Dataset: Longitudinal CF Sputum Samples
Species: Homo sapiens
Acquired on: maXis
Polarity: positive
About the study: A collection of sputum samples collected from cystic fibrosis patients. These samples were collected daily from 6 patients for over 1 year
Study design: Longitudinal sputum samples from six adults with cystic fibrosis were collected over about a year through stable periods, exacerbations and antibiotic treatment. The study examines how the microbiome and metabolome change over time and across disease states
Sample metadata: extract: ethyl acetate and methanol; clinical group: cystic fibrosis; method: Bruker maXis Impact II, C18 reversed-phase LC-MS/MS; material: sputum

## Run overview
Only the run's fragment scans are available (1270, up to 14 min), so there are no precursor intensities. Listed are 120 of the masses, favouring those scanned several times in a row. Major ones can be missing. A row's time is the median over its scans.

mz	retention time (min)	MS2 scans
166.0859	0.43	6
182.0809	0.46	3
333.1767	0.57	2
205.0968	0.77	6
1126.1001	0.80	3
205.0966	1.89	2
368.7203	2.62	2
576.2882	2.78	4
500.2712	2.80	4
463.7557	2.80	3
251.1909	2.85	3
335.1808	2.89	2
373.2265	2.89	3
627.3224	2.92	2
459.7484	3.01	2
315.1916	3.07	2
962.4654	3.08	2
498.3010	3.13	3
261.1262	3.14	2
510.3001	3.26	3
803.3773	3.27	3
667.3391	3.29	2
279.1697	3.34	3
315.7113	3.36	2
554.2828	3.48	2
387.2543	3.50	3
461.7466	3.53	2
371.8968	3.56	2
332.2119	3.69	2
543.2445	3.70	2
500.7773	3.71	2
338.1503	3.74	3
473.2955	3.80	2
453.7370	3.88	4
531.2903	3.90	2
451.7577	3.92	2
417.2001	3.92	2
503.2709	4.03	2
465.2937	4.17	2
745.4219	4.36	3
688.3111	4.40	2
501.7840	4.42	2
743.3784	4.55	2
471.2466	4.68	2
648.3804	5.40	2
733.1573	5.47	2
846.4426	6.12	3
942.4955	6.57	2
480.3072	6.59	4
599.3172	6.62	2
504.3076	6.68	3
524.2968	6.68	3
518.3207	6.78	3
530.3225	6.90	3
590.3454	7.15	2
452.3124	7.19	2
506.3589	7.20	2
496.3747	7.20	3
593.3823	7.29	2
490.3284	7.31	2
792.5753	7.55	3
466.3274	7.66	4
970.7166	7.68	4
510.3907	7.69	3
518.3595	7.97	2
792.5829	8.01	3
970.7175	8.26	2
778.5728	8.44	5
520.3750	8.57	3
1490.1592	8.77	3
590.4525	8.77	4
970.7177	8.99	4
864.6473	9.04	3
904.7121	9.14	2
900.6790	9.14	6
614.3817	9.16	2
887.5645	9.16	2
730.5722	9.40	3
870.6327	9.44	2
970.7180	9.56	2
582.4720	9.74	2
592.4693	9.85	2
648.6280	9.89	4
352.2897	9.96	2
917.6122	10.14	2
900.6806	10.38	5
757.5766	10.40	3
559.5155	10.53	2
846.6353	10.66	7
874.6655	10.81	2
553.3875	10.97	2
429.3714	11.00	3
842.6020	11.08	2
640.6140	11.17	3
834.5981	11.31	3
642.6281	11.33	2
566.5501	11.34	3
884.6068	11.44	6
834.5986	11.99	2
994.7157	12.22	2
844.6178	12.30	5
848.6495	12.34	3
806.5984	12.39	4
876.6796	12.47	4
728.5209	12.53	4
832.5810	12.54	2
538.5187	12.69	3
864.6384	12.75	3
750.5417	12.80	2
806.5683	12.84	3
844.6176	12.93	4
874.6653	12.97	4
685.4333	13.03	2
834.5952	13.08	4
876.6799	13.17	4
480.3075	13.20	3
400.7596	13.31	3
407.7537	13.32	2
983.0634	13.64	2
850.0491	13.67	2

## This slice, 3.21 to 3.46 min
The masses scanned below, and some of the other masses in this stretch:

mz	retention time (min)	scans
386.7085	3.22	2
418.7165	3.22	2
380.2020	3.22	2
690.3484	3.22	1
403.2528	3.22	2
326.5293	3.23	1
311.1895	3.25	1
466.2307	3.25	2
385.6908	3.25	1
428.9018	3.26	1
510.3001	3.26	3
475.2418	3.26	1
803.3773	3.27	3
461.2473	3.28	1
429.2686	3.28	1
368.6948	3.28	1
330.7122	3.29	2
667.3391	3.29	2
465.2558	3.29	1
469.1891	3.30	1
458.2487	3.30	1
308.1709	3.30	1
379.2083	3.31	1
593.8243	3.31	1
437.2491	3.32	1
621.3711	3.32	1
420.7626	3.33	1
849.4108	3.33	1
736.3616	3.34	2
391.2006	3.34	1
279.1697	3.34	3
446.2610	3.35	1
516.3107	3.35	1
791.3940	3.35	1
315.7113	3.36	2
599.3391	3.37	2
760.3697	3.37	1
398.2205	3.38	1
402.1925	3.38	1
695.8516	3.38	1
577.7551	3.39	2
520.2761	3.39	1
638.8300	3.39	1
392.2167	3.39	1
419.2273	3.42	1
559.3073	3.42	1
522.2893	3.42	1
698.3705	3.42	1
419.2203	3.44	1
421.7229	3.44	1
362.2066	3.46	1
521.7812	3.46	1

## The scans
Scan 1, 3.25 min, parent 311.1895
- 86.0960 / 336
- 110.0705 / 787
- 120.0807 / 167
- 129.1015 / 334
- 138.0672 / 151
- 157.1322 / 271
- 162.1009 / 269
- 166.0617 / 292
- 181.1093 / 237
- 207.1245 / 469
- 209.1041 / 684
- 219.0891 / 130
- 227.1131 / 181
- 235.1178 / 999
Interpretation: Low-mass fragments fit 120.0807 C8H10N+, 110.0705 C5H8N3+, 86.0960 C5H12N+. Commonly read as 120.0807 (phenylalanine immonium), 110.0705 (histidine immonium), 86.0960 (leucine or isoleucine immonium), though other structures fit. No confident formula. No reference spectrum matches.

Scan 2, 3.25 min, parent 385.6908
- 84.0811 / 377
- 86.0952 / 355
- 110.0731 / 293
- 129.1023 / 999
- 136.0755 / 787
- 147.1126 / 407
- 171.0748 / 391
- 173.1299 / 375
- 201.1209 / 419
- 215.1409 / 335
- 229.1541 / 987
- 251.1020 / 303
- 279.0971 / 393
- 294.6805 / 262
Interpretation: Low-mass fragments fit 147.1126 C6H15N2O2+, 136.0755 C8H10NO+, 129.1023 C6H13N2O+, 84.0811 C5H10N+. Commonly read as 136.0755 (tyrosine immonium), 84.0811 (lysine or pipecolate immonium), though other structures fit. No confident formula. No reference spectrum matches.

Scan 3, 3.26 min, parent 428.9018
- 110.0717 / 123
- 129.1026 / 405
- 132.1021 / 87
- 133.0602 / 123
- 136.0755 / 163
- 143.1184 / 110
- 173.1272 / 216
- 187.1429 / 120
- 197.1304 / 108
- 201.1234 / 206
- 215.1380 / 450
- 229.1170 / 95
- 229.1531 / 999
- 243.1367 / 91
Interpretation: Low-mass fragments fit 136.0755 C8H10NO+, 132.1021 C6H14NO2+. Commonly read as 136.0755 (tyrosine immonium), though other structures fit. No confident formula. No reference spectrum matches.

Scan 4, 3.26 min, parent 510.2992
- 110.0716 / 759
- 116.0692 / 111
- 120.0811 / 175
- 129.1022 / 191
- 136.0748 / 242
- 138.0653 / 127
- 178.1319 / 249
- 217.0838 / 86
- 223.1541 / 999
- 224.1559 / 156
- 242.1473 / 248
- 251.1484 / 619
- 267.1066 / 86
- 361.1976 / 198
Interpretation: C23H40N7O6+; most likely C23H39N7O6 as [M+H]+. No structure assigned. (p = 0.85).
Fragment ions: 361.1976 C17H25N6O3+; 251.1484 C11H23O6+; 242.1473 C9H18N6O2+•; 138.0653 C6H8N3O+; 136.0748 C8H10NO+; 129.1022 C6H13N2O+; 120.0811 C8H10N+; 110.0716 C5H8N3+

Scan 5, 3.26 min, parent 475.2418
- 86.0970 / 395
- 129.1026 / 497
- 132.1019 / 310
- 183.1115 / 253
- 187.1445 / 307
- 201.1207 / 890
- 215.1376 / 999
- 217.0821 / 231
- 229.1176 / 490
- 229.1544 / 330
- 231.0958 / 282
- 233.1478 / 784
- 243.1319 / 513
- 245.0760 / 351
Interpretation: Low-mass fragments fit 132.1019 C6H14NO2+. No confident formula. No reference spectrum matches.

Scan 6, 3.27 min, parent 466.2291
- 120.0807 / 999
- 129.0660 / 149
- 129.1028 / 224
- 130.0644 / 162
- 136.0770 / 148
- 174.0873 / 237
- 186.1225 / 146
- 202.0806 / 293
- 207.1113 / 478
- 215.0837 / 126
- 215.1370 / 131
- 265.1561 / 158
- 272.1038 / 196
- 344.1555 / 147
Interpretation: C21H32N5O7+; most likely C21H31N5O7 as [M+H]+. No structure assigned. (p = 0.88).
Candidates for C21H31N5O7 [M+H]+, with the chance of each: CC(C)C(NC(=O)C(Cc1ccccc1)NC(=O)C(CO)NC(=O)C(N)CC(N)=O)C(=O)O (in silico) (0.15); something else (0.85)
Fragment ions: 344.1555 C13H22N5O6+; 272.1038 C16H16O4+•; 265.1561 C17H19N3+•; 207.1113 C9H13N5O+•; 186.1225 C8H16N3O2+; 174.0873 C6H12N3O3+; 130.0644 C9H8N+; 129.1028 C6H13N2O+; 129.0660 C5H9N2O2+; 120.0807 C8H10N+

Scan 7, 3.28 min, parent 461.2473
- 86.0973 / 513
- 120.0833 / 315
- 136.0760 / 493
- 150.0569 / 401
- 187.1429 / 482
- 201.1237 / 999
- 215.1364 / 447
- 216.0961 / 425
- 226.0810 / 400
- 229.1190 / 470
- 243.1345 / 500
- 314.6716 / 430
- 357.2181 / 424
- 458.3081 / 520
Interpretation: No confident formula. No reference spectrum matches.

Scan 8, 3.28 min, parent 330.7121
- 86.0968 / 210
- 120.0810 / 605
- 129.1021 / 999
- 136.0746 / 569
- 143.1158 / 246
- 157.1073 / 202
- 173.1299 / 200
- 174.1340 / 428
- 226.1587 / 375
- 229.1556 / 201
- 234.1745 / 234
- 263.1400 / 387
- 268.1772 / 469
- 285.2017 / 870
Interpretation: Low-mass fragments fit 129.1021 C6H13N2O+, 120.0810 C8H10N+, 86.0968 C5H12N+. Commonly read as 120.0810 (phenylalanine immonium), 86.0968 (leucine or isoleucine immonium), though other structures fit. No confident formula. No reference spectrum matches.

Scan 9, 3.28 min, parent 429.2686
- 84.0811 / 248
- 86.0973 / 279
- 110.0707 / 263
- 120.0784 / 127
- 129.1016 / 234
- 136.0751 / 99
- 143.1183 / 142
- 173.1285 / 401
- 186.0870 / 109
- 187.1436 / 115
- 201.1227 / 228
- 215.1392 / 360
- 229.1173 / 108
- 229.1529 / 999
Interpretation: C20H37N4O6+; most likely C20H36N4O6 as [M+H]+. No structure assigned. (p = 0.93).
Fragment ions: 229.1173 C10H17N2O4+; 215.1392 C10H19N2O3+; 201.1227 C9H17N2O3+; 187.1436 C9H19N2O2+; 186.0870 C7H12N3O3+; 173.1285 C8H17N2O2+; 143.1183 C7H15N2O+; 136.0751 C8H10NO+; 129.1016 C6H13N2O+; 110.0707 C5H8N3+; 84.0811 C5H10N+

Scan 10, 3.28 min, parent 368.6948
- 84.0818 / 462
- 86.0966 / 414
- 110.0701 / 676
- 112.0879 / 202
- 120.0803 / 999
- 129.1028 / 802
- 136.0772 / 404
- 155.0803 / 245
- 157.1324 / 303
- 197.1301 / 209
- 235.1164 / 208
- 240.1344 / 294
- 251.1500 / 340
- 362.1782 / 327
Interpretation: Low-mass fragments fit 120.0803 C8H10N+, 86.0966 C5H12N+. Commonly read as 120.0803 (phenylalanine immonium), 86.0966 (leucine or isoleucine immonium), though other structures fit. No confident formula. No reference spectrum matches.

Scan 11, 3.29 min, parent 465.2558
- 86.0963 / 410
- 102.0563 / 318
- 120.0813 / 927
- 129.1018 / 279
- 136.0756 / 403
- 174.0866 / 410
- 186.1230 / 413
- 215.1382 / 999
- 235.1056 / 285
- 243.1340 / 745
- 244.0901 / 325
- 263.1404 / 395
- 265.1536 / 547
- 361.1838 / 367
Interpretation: Low-mass fragments fit 174.0866 C6H12N3O3+, 136.0756 C8H10NO+, 129.1018 C6H13N2O+, 86.0963 C5H12N+. Commonly read as 136.0756 (tyrosine immonium), 86.0963 (leucine or isoleucine immonium), though other structures fit. No confident formula. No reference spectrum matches.

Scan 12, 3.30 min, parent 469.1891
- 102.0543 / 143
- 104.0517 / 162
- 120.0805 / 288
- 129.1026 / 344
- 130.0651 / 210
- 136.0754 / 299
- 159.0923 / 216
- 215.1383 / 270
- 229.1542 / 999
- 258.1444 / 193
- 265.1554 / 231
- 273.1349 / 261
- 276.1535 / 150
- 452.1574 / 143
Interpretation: Low-mass fragments fit 136.0754 C8H10NO+, 130.0651 C9H8N+, 120.0805 C8H10N+, 102.0543 C4H8NO2+. Commonly read as 136.0754 (tyrosine immonium), 130.0651 (indole methylene), 120.0805 (phenylalanine immonium), though other structures fit. No confident formula. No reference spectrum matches.

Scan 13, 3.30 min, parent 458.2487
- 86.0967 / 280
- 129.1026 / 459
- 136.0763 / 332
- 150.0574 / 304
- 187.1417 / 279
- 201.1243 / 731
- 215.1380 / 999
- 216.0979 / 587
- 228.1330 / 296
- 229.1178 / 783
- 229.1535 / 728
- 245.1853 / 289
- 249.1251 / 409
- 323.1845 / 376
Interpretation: Low-mass fragments fit 86.0967 C5H12N+. Commonly read as 86.0967 (leucine or isoleucine immonium), though other structures fit. No confident formula. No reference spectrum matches.

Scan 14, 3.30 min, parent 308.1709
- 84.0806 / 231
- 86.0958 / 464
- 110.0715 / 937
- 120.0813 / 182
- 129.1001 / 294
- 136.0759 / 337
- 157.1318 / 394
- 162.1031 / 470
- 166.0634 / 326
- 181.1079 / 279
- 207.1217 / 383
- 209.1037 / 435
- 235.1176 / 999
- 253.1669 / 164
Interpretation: Low-mass fragments fit 86.0958 C5H12N+, 84.0806 C5H10N+. Commonly read as 86.0958 (leucine or isoleucine immonium), 84.0806 (lysine or pipecolate immonium), though other structures fit. No confident formula. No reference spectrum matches.

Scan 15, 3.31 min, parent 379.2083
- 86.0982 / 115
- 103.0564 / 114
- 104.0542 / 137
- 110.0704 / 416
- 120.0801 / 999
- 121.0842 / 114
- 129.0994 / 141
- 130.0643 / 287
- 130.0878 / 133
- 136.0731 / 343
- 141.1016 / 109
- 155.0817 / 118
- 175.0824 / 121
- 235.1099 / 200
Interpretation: Low-mass fragments fit 155.0817 C7H11N2O2+, 141.1016 C7H13N2O+, 130.0643 C9H8N+, 120.0801 C8H10N+, 110.0704 C5H8N3+. Commonly read as 130.0643 (indole methylene), 120.0801 (phenylalanine immonium), 110.0704 (histidine immonium), though other structures fit. Formula candidates: C17H27N6O4+, score 0.09. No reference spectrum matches.

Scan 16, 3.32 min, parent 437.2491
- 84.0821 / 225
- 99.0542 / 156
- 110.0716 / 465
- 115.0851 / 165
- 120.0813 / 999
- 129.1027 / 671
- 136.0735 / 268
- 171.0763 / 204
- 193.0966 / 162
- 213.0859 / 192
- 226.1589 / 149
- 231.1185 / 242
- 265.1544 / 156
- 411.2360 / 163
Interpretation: Low-mass fragments fit 171.0763 C7H11N2O3+. No confident formula. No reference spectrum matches.

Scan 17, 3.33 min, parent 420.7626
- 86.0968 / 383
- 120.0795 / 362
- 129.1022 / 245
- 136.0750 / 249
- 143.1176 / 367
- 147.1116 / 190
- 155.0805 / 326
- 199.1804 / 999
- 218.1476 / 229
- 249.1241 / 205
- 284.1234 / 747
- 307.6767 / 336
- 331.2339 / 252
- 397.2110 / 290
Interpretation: Low-mass fragments fit 143.1176 C7H15N2O+, 136.0750 C8H10NO+, 129.1022 C6H13N2O+, 86.0968 C5H12N+. Commonly read as 136.0750 (tyrosine immonium), 86.0968 (leucine or isoleucine immonium), though other structures fit. No confident formula. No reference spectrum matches.

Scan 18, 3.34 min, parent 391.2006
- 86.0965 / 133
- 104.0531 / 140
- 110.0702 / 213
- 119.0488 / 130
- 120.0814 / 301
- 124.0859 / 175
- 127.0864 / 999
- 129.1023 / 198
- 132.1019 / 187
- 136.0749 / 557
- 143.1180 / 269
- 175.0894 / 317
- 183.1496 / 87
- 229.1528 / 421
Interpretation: Low-mass fragments fit 143.1180 C7H15N2O+, 132.1019 C6H14NO2+, 129.1023 C6H13N2O+, 127.0864 C6H11N2O+, 86.0965 C5H12N+. No confident formula. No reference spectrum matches.

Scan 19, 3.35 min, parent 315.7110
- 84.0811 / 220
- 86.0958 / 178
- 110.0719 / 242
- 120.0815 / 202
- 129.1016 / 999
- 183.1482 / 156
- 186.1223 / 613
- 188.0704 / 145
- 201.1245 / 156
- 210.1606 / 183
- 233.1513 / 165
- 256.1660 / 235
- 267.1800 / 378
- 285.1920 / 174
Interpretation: Low-mass fragments fit 86.0958 C5H12N+, 84.0811 C5H10N+. Commonly read as 86.0958 (leucine or isoleucine immonium), 84.0811 (lysine or pipecolate immonium), though other structures fit. No confident formula. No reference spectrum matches.

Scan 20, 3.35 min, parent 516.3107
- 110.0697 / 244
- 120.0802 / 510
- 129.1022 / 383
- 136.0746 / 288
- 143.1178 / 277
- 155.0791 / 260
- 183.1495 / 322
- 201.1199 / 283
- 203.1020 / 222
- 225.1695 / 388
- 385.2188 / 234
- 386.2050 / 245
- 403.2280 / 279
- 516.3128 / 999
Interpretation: Low-mass fragments fit 143.1178 C7H15N2O+, 129.1022 C6H13N2O+, 120.0802 C8H10N+. Commonly read as 120.0802 (phenylalanine immonium), though other structures fit. No confident formula. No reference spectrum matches.

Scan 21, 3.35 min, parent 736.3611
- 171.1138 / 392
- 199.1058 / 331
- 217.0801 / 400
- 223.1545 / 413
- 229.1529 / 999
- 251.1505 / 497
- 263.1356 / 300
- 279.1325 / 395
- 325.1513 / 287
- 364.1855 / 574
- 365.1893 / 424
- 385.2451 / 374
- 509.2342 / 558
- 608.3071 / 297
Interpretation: No confident formula. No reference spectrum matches.

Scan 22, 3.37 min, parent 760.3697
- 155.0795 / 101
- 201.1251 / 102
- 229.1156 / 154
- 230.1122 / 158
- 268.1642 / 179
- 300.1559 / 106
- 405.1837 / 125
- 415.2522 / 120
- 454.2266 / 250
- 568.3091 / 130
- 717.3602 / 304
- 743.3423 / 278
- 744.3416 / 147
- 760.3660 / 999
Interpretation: Precursor loses NH3 to 743.3423. No confident formula. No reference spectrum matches.

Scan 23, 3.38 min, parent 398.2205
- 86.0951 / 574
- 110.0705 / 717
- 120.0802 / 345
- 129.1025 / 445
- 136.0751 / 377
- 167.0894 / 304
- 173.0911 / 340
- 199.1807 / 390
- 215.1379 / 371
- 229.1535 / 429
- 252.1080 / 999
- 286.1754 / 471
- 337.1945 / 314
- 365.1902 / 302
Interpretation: Low-mass fragments fit 173.0911 C7H13N2O3+, 136.0751 C8H10NO+, 129.1025 C6H13N2O+, 120.0802 C8H10N+, 110.0705 C5H8N3+. Commonly read as 136.0751 (tyrosine immonium), 120.0802 (phenylalanine immonium), 110.0705 (histidine immonium), though other structures fit. No confident formula. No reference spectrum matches.

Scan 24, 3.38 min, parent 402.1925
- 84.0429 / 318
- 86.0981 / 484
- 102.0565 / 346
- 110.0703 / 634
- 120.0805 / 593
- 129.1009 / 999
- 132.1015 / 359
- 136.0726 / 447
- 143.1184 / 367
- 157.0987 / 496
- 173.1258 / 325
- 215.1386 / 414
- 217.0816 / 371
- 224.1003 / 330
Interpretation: Low-mass fragments fit 132.1015 C6H14NO2+, 120.0805 C8H10N+. Commonly read as 120.0805 (phenylalanine immonium), though other structures fit. No confident formula. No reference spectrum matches.

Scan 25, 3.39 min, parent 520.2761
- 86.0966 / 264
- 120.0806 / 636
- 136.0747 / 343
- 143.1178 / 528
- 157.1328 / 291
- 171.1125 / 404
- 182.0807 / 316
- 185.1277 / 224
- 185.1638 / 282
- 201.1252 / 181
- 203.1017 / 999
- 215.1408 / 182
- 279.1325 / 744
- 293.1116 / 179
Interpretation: Tentative composition C25H38N5O7+. This scan alone may not settle the call. (p = 0.68).
Fragment ions: 293.1116 C14H17N2O5+; 279.1325 C14H19N2O4+; 215.1408 C13H17N3+•; 203.1017 C8H15N2O4+; 201.1252 C12H15N3+•; 185.1638 C10H21N2O+; 185.1277 C9H17N2O2+; 182.0807 C9H12NO3+; 171.1125 C8H15N2O2+; 157.1328 C8H17N2O+; 143.1178 C7H15N2O+; 136.0747 C8H10NO+; 120.0806 C8H10N+; 86.0966 C5H12N+

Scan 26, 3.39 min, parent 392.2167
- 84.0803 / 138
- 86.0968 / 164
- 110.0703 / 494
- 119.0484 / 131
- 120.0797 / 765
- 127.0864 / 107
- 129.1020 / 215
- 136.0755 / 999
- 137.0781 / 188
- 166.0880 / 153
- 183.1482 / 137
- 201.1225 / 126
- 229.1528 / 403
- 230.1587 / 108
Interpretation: Tentative composition C20H30N3O5+. This scan alone may not settle the call. (p = 0.71).
Fragment ions: 201.1225 C9H17N2O3+; 183.1482 C10H19N2O+; 136.0755 C8H10NO+; 129.1020 C6H13N2O+; 127.0864 C6H11N2O+; 120.0797 C8H10N+; 119.0484 C8H7O+; 110.0703 C5H8N3+; 86.0968 C5H12N+; 84.0803 C5H10N+

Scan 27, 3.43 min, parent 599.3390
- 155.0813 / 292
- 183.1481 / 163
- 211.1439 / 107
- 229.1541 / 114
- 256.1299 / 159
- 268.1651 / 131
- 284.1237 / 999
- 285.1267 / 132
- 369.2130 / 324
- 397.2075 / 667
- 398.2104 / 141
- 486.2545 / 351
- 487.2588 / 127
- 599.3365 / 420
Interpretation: C27H47N6O9+; most likely C27H46N6O9 as [M+H]+. No structure assigned. (p = 0.80).
Fragment ions: 599.3365 C27H47N6O9+ precursor; 486.2545 C21H36N5O8+; 397.2075 C18H29N4O6+; 369.2130 C17H29N4O5+; 284.1237 C12H18N3O5+; 268.1651 C13H22N3O3+; 256.1299 C13H20O5+•; 229.1541 C11H21N2O3+; 211.1439 C11H19N2O2+; 183.1481 C10H19N2O+; 155.0813 C7H11N2O2+

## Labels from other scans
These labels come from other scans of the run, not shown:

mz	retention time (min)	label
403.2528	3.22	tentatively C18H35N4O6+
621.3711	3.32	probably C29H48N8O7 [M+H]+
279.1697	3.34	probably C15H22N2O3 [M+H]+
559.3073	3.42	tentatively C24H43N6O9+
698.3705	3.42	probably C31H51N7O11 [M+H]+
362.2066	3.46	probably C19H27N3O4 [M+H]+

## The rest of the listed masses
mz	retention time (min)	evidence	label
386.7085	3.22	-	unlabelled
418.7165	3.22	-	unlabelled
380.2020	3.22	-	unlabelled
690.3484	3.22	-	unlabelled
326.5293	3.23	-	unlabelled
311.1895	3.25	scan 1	unlabelled
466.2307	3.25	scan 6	probably C21H31N5O7 [M+H]+
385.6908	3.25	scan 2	unlabelled
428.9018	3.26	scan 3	unlabelled
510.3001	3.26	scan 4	probably C23H39N7O6 [M+H]+
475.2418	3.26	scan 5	unlabelled
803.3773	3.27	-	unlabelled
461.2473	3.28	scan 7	unlabelled
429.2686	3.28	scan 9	probably C20H36N4O6 [M+H]+
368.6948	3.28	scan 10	unlabelled
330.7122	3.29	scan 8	unlabelled
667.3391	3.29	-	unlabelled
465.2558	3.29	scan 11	unlabelled
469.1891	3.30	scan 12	unlabelled
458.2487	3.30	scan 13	unlabelled
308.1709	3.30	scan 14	unlabelled
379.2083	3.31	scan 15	unlabelled
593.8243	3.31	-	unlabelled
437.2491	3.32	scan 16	unlabelled
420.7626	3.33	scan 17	unlabelled
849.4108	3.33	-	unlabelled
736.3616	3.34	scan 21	unlabelled
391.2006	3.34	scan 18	unlabelled
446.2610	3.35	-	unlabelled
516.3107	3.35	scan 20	unlabelled
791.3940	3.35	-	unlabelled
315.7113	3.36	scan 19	unlabelled
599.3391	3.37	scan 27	probably C27H46N6O9 [M+H]+
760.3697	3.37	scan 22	unlabelled
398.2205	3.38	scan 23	unlabelled
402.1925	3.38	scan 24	unlabelled
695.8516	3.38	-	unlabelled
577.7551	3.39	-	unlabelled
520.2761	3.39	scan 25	tentatively C25H38N5O7+
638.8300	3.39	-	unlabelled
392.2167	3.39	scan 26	tentatively C20H30N3O5+
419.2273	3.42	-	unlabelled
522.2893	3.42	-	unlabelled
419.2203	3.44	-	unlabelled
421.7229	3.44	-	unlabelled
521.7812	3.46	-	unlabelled